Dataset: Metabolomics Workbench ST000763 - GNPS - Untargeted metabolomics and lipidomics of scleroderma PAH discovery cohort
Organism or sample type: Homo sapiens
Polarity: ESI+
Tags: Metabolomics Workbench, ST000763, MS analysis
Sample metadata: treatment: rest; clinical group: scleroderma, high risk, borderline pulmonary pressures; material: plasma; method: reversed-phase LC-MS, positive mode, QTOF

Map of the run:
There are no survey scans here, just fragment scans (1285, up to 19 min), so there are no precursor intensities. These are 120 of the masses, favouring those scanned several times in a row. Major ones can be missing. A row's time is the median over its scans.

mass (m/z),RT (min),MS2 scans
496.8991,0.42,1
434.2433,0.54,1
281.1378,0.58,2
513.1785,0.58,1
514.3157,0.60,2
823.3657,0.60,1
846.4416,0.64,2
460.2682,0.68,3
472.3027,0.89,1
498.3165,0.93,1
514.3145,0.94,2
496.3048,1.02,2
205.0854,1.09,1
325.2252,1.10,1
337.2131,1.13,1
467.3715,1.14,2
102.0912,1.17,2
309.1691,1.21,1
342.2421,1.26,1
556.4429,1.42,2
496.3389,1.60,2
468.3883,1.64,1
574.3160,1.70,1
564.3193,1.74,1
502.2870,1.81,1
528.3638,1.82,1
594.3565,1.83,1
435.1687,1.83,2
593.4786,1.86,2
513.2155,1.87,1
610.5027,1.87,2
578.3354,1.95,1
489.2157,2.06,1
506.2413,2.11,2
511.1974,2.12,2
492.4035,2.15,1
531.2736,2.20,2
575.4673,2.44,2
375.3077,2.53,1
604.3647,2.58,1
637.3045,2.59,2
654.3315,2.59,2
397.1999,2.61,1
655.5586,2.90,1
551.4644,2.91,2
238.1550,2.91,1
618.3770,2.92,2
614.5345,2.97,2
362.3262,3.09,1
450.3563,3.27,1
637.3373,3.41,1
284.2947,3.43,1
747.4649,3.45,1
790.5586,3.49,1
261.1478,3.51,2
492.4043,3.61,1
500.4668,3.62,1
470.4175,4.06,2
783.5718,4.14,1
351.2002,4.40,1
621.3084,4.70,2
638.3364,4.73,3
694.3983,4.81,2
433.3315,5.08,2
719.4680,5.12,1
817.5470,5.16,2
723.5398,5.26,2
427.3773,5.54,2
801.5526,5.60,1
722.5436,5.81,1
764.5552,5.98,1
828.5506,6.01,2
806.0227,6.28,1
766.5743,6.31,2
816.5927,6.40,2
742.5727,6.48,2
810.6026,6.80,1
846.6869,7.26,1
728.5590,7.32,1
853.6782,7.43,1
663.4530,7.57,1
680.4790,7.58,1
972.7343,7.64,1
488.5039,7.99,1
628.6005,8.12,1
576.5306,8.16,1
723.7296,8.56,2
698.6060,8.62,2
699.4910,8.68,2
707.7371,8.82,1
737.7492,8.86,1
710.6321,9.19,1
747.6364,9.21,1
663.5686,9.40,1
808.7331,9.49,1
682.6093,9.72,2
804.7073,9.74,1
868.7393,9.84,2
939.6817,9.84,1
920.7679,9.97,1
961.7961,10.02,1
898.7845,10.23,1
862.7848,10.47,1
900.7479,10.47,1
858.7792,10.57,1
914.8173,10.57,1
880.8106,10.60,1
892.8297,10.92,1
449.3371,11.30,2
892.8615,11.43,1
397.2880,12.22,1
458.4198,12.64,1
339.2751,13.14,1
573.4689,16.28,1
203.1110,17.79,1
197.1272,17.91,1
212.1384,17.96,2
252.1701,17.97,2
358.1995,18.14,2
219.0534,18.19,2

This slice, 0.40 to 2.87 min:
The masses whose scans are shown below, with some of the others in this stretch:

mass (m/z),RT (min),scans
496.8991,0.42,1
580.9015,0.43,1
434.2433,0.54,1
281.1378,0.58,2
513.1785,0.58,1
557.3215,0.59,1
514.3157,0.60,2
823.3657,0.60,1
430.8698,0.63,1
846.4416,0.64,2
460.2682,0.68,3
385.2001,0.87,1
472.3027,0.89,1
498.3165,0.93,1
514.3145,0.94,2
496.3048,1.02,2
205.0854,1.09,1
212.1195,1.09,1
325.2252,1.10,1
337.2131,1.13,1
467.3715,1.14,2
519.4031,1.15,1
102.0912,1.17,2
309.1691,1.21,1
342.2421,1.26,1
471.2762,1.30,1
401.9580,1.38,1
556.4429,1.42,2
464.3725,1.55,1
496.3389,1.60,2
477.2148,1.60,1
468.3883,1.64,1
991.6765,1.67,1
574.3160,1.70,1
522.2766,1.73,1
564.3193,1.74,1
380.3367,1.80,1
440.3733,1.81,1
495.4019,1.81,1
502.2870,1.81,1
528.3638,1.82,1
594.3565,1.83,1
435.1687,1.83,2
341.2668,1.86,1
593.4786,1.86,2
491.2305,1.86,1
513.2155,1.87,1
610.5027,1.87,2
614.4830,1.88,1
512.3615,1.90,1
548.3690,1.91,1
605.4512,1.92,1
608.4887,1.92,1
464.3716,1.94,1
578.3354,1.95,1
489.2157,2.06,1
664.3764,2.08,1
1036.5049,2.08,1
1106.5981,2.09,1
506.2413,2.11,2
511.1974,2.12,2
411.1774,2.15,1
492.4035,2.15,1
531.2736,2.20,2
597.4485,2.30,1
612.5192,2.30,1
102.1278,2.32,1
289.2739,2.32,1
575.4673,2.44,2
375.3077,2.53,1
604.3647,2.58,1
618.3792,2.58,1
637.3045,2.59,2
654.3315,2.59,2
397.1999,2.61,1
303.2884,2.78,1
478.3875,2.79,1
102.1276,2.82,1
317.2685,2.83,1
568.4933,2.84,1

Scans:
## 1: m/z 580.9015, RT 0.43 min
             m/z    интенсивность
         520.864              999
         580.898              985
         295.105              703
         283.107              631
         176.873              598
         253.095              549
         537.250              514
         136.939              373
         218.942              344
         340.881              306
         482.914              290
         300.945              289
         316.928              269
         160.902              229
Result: Reads as inorganic or metal-containing ion.

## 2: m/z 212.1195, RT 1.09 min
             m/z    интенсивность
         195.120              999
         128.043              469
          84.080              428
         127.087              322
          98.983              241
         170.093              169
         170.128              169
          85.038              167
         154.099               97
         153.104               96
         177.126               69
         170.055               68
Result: Small ions: 84.080 C5H10N+. Commonly read as 84.080 (lysine or pipecolate immonium), though other structures fit.

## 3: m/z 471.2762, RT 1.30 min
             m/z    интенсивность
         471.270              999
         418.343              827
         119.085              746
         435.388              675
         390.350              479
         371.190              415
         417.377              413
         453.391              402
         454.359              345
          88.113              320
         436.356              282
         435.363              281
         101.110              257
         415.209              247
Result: Small ions: 119.085 C9H11+.

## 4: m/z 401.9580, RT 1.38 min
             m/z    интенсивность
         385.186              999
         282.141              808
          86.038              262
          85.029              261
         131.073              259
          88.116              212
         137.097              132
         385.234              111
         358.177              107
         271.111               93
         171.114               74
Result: Small ions: 137.097 C9H13O+, 85.029 C4H5O2+.

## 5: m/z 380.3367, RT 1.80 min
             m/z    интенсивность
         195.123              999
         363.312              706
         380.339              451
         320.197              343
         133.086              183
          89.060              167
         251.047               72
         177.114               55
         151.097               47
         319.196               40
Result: Assigned ions: 363.312 C20H43O5+, 195.123 C8H19O5+, 151.097 C6H15O4+. [M+NH4]+ of C20H42O5; probably 3,6,9,12-Tetraoxatetracosan-1-ol, CCCCCCCCCCCCOCCOCCOCCOCCO or a near isomer.

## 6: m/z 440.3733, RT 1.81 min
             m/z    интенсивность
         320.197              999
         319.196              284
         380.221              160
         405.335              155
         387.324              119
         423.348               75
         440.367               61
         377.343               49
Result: Assigned product ions: 405.335 C26H45O3+, 387.324 C26H43O2+. Ion formula probably C26H50NO4+. Much of the strong signal is not assigned to this ion.

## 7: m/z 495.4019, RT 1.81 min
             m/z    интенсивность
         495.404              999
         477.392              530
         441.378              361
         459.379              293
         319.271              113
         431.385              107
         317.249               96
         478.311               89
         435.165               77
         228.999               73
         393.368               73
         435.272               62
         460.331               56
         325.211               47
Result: Ion formula probably C30H55O5+. This scan alone may not settle the call.

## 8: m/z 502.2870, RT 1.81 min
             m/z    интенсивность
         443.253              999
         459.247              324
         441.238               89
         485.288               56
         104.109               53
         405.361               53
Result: Peaks explained: 459.247 C21H41NaO7P+, 443.253 C21H41NaO6P+. Probably LPE 18:1, C23H46NO7P, as [M+Na]+.

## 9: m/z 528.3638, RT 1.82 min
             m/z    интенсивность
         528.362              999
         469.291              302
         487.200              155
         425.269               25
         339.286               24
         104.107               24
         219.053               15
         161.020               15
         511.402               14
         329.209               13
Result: Neutral losses: C3H9N to 469.291. Small ions: 104.107 C5H14NO+.

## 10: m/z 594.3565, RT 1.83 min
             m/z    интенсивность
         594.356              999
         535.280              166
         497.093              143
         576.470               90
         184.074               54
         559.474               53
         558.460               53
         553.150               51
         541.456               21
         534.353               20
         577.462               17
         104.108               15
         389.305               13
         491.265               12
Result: Ion formula probably C30H54NNaO7P+. Another ion of the same compound would help confirm this.

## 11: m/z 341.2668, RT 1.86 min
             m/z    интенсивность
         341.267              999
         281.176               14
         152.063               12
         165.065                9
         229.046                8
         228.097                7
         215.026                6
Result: Composition C18H38NaO4+; not identified further. Another ion of the same compound would help confirm this.

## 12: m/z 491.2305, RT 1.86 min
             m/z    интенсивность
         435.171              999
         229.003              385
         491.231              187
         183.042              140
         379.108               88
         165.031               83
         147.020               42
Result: Fragments: 435.171 C19H33O7P2+, 379.108 C15H25O7P2+, 229.003 C5H11O6P2+, 165.031 C5H10O4P+, 147.020 C5H8O3P+. Ion formula probably C23H41O7P2+.

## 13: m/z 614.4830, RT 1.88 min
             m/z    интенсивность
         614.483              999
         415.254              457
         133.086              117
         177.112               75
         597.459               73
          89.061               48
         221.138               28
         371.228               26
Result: Peaks explained: 597.459 C31H65O10+, 415.254 C18H39O10+, 371.228 C16H35O9+, 221.138 C10H21O5+, 177.112 C8H17O4+, 133.086 C6H13O3+. Likely formula C31H64O10 ([M+NH4]+, ion C31H68NO10+).
Possible structures for C31H64O10 [M+NH4]+ (probability): CCCCCCCCCCCCCOCCOCCOCCOCCOCCOCCOCCOCCOCCO 0.05; CCCCCCCC(CCCCC)OCCOCCOCCOCCOCCOCCOCCOCCOCCO 0.05; CCCCCCCCCCCC(C)OCCOCCOCCOCCOCCOCCOCCOCCOCCO (in silico) 0.03; other 0.87

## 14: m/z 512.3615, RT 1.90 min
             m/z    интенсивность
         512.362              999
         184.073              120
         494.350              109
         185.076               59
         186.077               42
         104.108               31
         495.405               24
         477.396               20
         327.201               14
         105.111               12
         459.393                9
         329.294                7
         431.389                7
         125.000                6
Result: Neutral losses: H2O to 494.350. Small ions: 104.108 C5H14NO+. Commonly read as 104.108 (choline), though other structures fit.

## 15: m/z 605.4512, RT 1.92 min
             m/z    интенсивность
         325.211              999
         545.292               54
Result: Candidate ion formulas, none certain: C35H61N2O6+ 0.16.

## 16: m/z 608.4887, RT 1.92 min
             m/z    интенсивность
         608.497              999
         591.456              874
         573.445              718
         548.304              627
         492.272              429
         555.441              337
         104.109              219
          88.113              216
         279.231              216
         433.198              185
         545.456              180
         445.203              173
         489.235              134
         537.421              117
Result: Small ions: 88.113 C5H14N+.

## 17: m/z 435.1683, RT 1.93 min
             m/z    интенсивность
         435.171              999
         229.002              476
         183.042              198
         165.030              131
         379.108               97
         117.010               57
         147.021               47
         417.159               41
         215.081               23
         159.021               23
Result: Assigned product ions: 379.108 C15H25O7P2+, 229.002 C5H11O6P2+, 165.030 C5H10O4P+, 147.021 C5H8O3P+. Likely formula C19H32O7P2 ([M+H]+, ion C19H33O7P2+).
Possible structures for C19H32O7P2 [M+H]+ (probability): CC(C)(C)c1ccc(OP2OCC(CO)(COP(O)O)CO2)c(C(C)(C)C)c1 (in silico) 0.18; other 0.82

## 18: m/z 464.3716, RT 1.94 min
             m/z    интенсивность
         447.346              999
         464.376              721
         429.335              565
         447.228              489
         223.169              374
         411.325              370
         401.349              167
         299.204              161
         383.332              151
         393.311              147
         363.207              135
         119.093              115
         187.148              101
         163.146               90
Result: Fragment formulas: 447.346 C28H47O4+, 429.335 C28H45O3+. Ion formula probably C28H50NO4+.

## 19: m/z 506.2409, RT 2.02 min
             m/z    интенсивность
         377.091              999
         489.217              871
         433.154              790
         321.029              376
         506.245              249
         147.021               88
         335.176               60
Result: Assigned ions: 489.217 C23H39O7P2+, 377.091 C15H23O7P2+. Likely formula C23H38O7P2 ([M+NH4]+, ion C23H42NO7P2+).
Possible structures for C23H38O7P2 [M+NH4]+ (probability): CC(C)(C)c1cc(C(C)(C)C)c(OP2OCC3(CO2)COP(=O)(O)OC3)c(C(C)(C)C)c1 (in silico) 0.18; other 0.82

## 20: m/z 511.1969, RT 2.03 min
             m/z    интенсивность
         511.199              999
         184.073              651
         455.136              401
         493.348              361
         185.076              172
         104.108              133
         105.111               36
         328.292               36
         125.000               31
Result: Appears at about the same time as scan 19, and the two masses fit one molecule, C23H38O7P2, as [M+NH4]+ there and [M+Na]+ here. Going by this scan only: Neutral losses: C4H8 to 455.136. Small ions: 104.108 C5H14NO+. Commonly read as 104.108 (choline), though other structures fit.

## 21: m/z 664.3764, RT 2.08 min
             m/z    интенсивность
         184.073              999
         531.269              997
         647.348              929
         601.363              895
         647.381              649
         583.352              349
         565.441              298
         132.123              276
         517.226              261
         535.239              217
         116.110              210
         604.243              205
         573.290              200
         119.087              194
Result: Neutral losses: NH3 to 647.348. Small ions: 119.087 C9H11+.

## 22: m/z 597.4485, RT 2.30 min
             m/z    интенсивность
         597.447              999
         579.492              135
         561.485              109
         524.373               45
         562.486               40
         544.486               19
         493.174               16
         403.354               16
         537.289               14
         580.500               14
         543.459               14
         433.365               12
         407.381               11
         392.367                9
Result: Ion formula probably C36H62NaO5+. Another ion of the same compound would help confirm this.

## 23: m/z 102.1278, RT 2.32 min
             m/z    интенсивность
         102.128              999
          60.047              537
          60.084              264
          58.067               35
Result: Ion formula probably C6H16N+.

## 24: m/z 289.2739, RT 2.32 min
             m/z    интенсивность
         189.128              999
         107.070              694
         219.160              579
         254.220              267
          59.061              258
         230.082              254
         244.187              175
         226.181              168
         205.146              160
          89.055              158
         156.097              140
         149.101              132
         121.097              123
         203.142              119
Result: Ion formula probably C17H37O3+. This scan alone may not settle the call.

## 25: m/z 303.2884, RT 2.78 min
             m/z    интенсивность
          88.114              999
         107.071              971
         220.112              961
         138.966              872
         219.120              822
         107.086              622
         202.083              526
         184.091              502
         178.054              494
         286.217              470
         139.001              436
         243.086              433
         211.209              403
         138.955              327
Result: Small ions: 107.071 C4H11O3+.

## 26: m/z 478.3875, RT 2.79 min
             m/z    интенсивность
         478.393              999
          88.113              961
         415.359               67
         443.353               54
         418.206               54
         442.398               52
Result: Candidate ion formulas, none certain: C29H52NO4+ 0.70. If C29H52NO4+: peaks explained: 443.353 C29H47O3+, 415.359 C28H47O2+, 88.113 C5H14N+.

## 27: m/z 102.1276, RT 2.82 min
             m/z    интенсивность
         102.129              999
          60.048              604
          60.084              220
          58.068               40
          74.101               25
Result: Ion formula probably C6H16N+.

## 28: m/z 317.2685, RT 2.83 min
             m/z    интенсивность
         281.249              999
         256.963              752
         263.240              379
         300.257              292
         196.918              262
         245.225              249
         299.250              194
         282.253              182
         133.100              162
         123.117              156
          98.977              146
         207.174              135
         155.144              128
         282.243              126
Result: Neutral losses: 2 H2O to 281.249. Small ions: 155.144 C10H19O+.

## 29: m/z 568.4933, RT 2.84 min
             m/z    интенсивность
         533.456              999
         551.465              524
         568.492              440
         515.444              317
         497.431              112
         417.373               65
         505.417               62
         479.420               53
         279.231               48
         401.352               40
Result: Peaks explained: 551.465 C34H63O5+, 533.456 C34H61O4+. Ion formula probably C34H66NO5+.

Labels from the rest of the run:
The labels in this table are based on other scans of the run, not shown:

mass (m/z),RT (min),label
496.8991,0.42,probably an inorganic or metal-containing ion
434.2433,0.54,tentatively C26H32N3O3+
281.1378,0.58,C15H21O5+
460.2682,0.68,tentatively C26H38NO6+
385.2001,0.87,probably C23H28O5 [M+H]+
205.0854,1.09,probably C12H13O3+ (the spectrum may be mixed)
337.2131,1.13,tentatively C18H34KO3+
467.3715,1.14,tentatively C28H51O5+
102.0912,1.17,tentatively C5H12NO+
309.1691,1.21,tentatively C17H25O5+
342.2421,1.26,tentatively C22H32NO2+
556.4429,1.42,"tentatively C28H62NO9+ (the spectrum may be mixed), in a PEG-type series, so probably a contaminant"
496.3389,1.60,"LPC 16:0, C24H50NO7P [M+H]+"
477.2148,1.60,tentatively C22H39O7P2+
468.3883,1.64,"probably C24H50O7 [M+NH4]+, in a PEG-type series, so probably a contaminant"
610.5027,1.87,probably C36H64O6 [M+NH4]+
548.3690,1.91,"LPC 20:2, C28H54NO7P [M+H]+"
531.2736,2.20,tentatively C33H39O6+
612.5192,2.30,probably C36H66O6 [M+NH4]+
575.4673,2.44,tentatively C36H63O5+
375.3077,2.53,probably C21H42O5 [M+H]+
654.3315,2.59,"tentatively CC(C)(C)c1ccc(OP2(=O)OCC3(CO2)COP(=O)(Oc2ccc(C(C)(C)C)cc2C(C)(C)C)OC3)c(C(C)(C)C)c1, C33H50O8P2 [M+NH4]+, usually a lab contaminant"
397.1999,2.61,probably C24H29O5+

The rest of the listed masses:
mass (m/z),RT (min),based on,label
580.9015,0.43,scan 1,probably an inorganic or metal-containing ion
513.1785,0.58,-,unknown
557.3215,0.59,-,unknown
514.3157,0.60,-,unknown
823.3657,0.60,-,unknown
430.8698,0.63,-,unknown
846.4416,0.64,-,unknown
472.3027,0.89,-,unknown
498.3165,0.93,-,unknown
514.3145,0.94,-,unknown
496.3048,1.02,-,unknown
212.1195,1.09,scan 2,unknown
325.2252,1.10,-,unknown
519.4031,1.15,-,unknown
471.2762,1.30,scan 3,unknown
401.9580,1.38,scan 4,unknown
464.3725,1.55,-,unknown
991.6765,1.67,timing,probably [2M+H]+ of the molecule that gives 496.3389 (LPC 16:0)
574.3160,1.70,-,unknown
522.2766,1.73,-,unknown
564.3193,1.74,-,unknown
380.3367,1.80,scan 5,"likely 3,6,9,12-Tetraoxatetracosan-1-ol or an isomer, C20H42O5 [M+NH4]+, usually a lab contaminant"
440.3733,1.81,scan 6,tentatively C26H50NO4+ (the spectrum may be mixed)
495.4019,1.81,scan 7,tentatively C30H55O5+
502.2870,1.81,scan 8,"likely LPE 18:1, C23H46NO7P [M+Na]+"
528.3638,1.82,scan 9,unknown
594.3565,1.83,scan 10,tentatively C30H54NNaO7P+
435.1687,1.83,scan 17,probably C19H32O7P2 [M+H]+
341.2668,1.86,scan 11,probably C18H38NaO4+
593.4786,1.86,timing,probably [M+H]+ of the molecule that gives 610.5027 (C36H64O6)
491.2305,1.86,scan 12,tentatively C23H41O7P2+
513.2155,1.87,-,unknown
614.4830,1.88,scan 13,"probably C31H64O10 [M+NH4]+, in a PEG-type series, so probably a contaminant"
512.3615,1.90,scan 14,unknown
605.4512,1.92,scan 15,unknown
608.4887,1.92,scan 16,unknown
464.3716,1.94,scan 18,tentatively C28H50NO4+
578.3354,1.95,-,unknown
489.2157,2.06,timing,probably [M+H]+ of the molecule that gives 506.2413 (C23H38O7P2)
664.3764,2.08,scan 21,unknown
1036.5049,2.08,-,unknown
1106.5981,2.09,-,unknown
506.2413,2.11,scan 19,probably C23H38O7P2 [M+NH4]+
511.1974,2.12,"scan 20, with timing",probably [M+Na]+ of the molecule that gives 506.2413 (C23H38O7P2)
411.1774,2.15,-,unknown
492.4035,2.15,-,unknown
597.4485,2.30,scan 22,tentatively C36H62NaO5+
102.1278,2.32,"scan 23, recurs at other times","tentatively C6H16N+ (perhaps background, or a peak's tail)"
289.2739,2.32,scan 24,tentatively C17H37O3+
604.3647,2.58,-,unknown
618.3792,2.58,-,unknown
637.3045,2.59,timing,"probably [M+H]+ of the molecule that gives 654.3315 (C33H50O8P2), usually a lab contaminant"
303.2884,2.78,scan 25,unknown
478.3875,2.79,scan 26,unknown
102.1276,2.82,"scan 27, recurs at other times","tentatively C6H16N+ (perhaps background, or a peak's tail)"
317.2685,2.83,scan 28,unknown
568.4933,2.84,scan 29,tentatively C34H66NO5+

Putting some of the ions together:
- At 1.60 min, 2 masses probably come from one molecule, LPC 16:0 (C24H50NO7P): 496.3389 [M+H]+ and 991.6765 [2M+H]+.
- At 1.87 min, 2 masses probably come from one molecule, C36H64O6: 610.5027 [M+NH4]+ and 593.4786 [M+H]+.
- At 2.11 min, 3 masses probably come from one molecule, C23H38O7P2: 506.2413 [M+NH4]+, 489.2157 [M+H]+ and 511.1974 [M+Na]+.
- At 2.59 min, 2 masses probably come from one molecule, tentatively CC(C)(C)c1ccc(OP2(=O)OCC3(CO2)COP(=O)(Oc2ccc(C(C)(C)C)cc2C(C)(C)C)OC3)c(C(C)(C)C)c1 (C33H50O8P2), usually a lab contaminant: 654.3315 [M+NH4]+ and 637.3045 [M+H]+.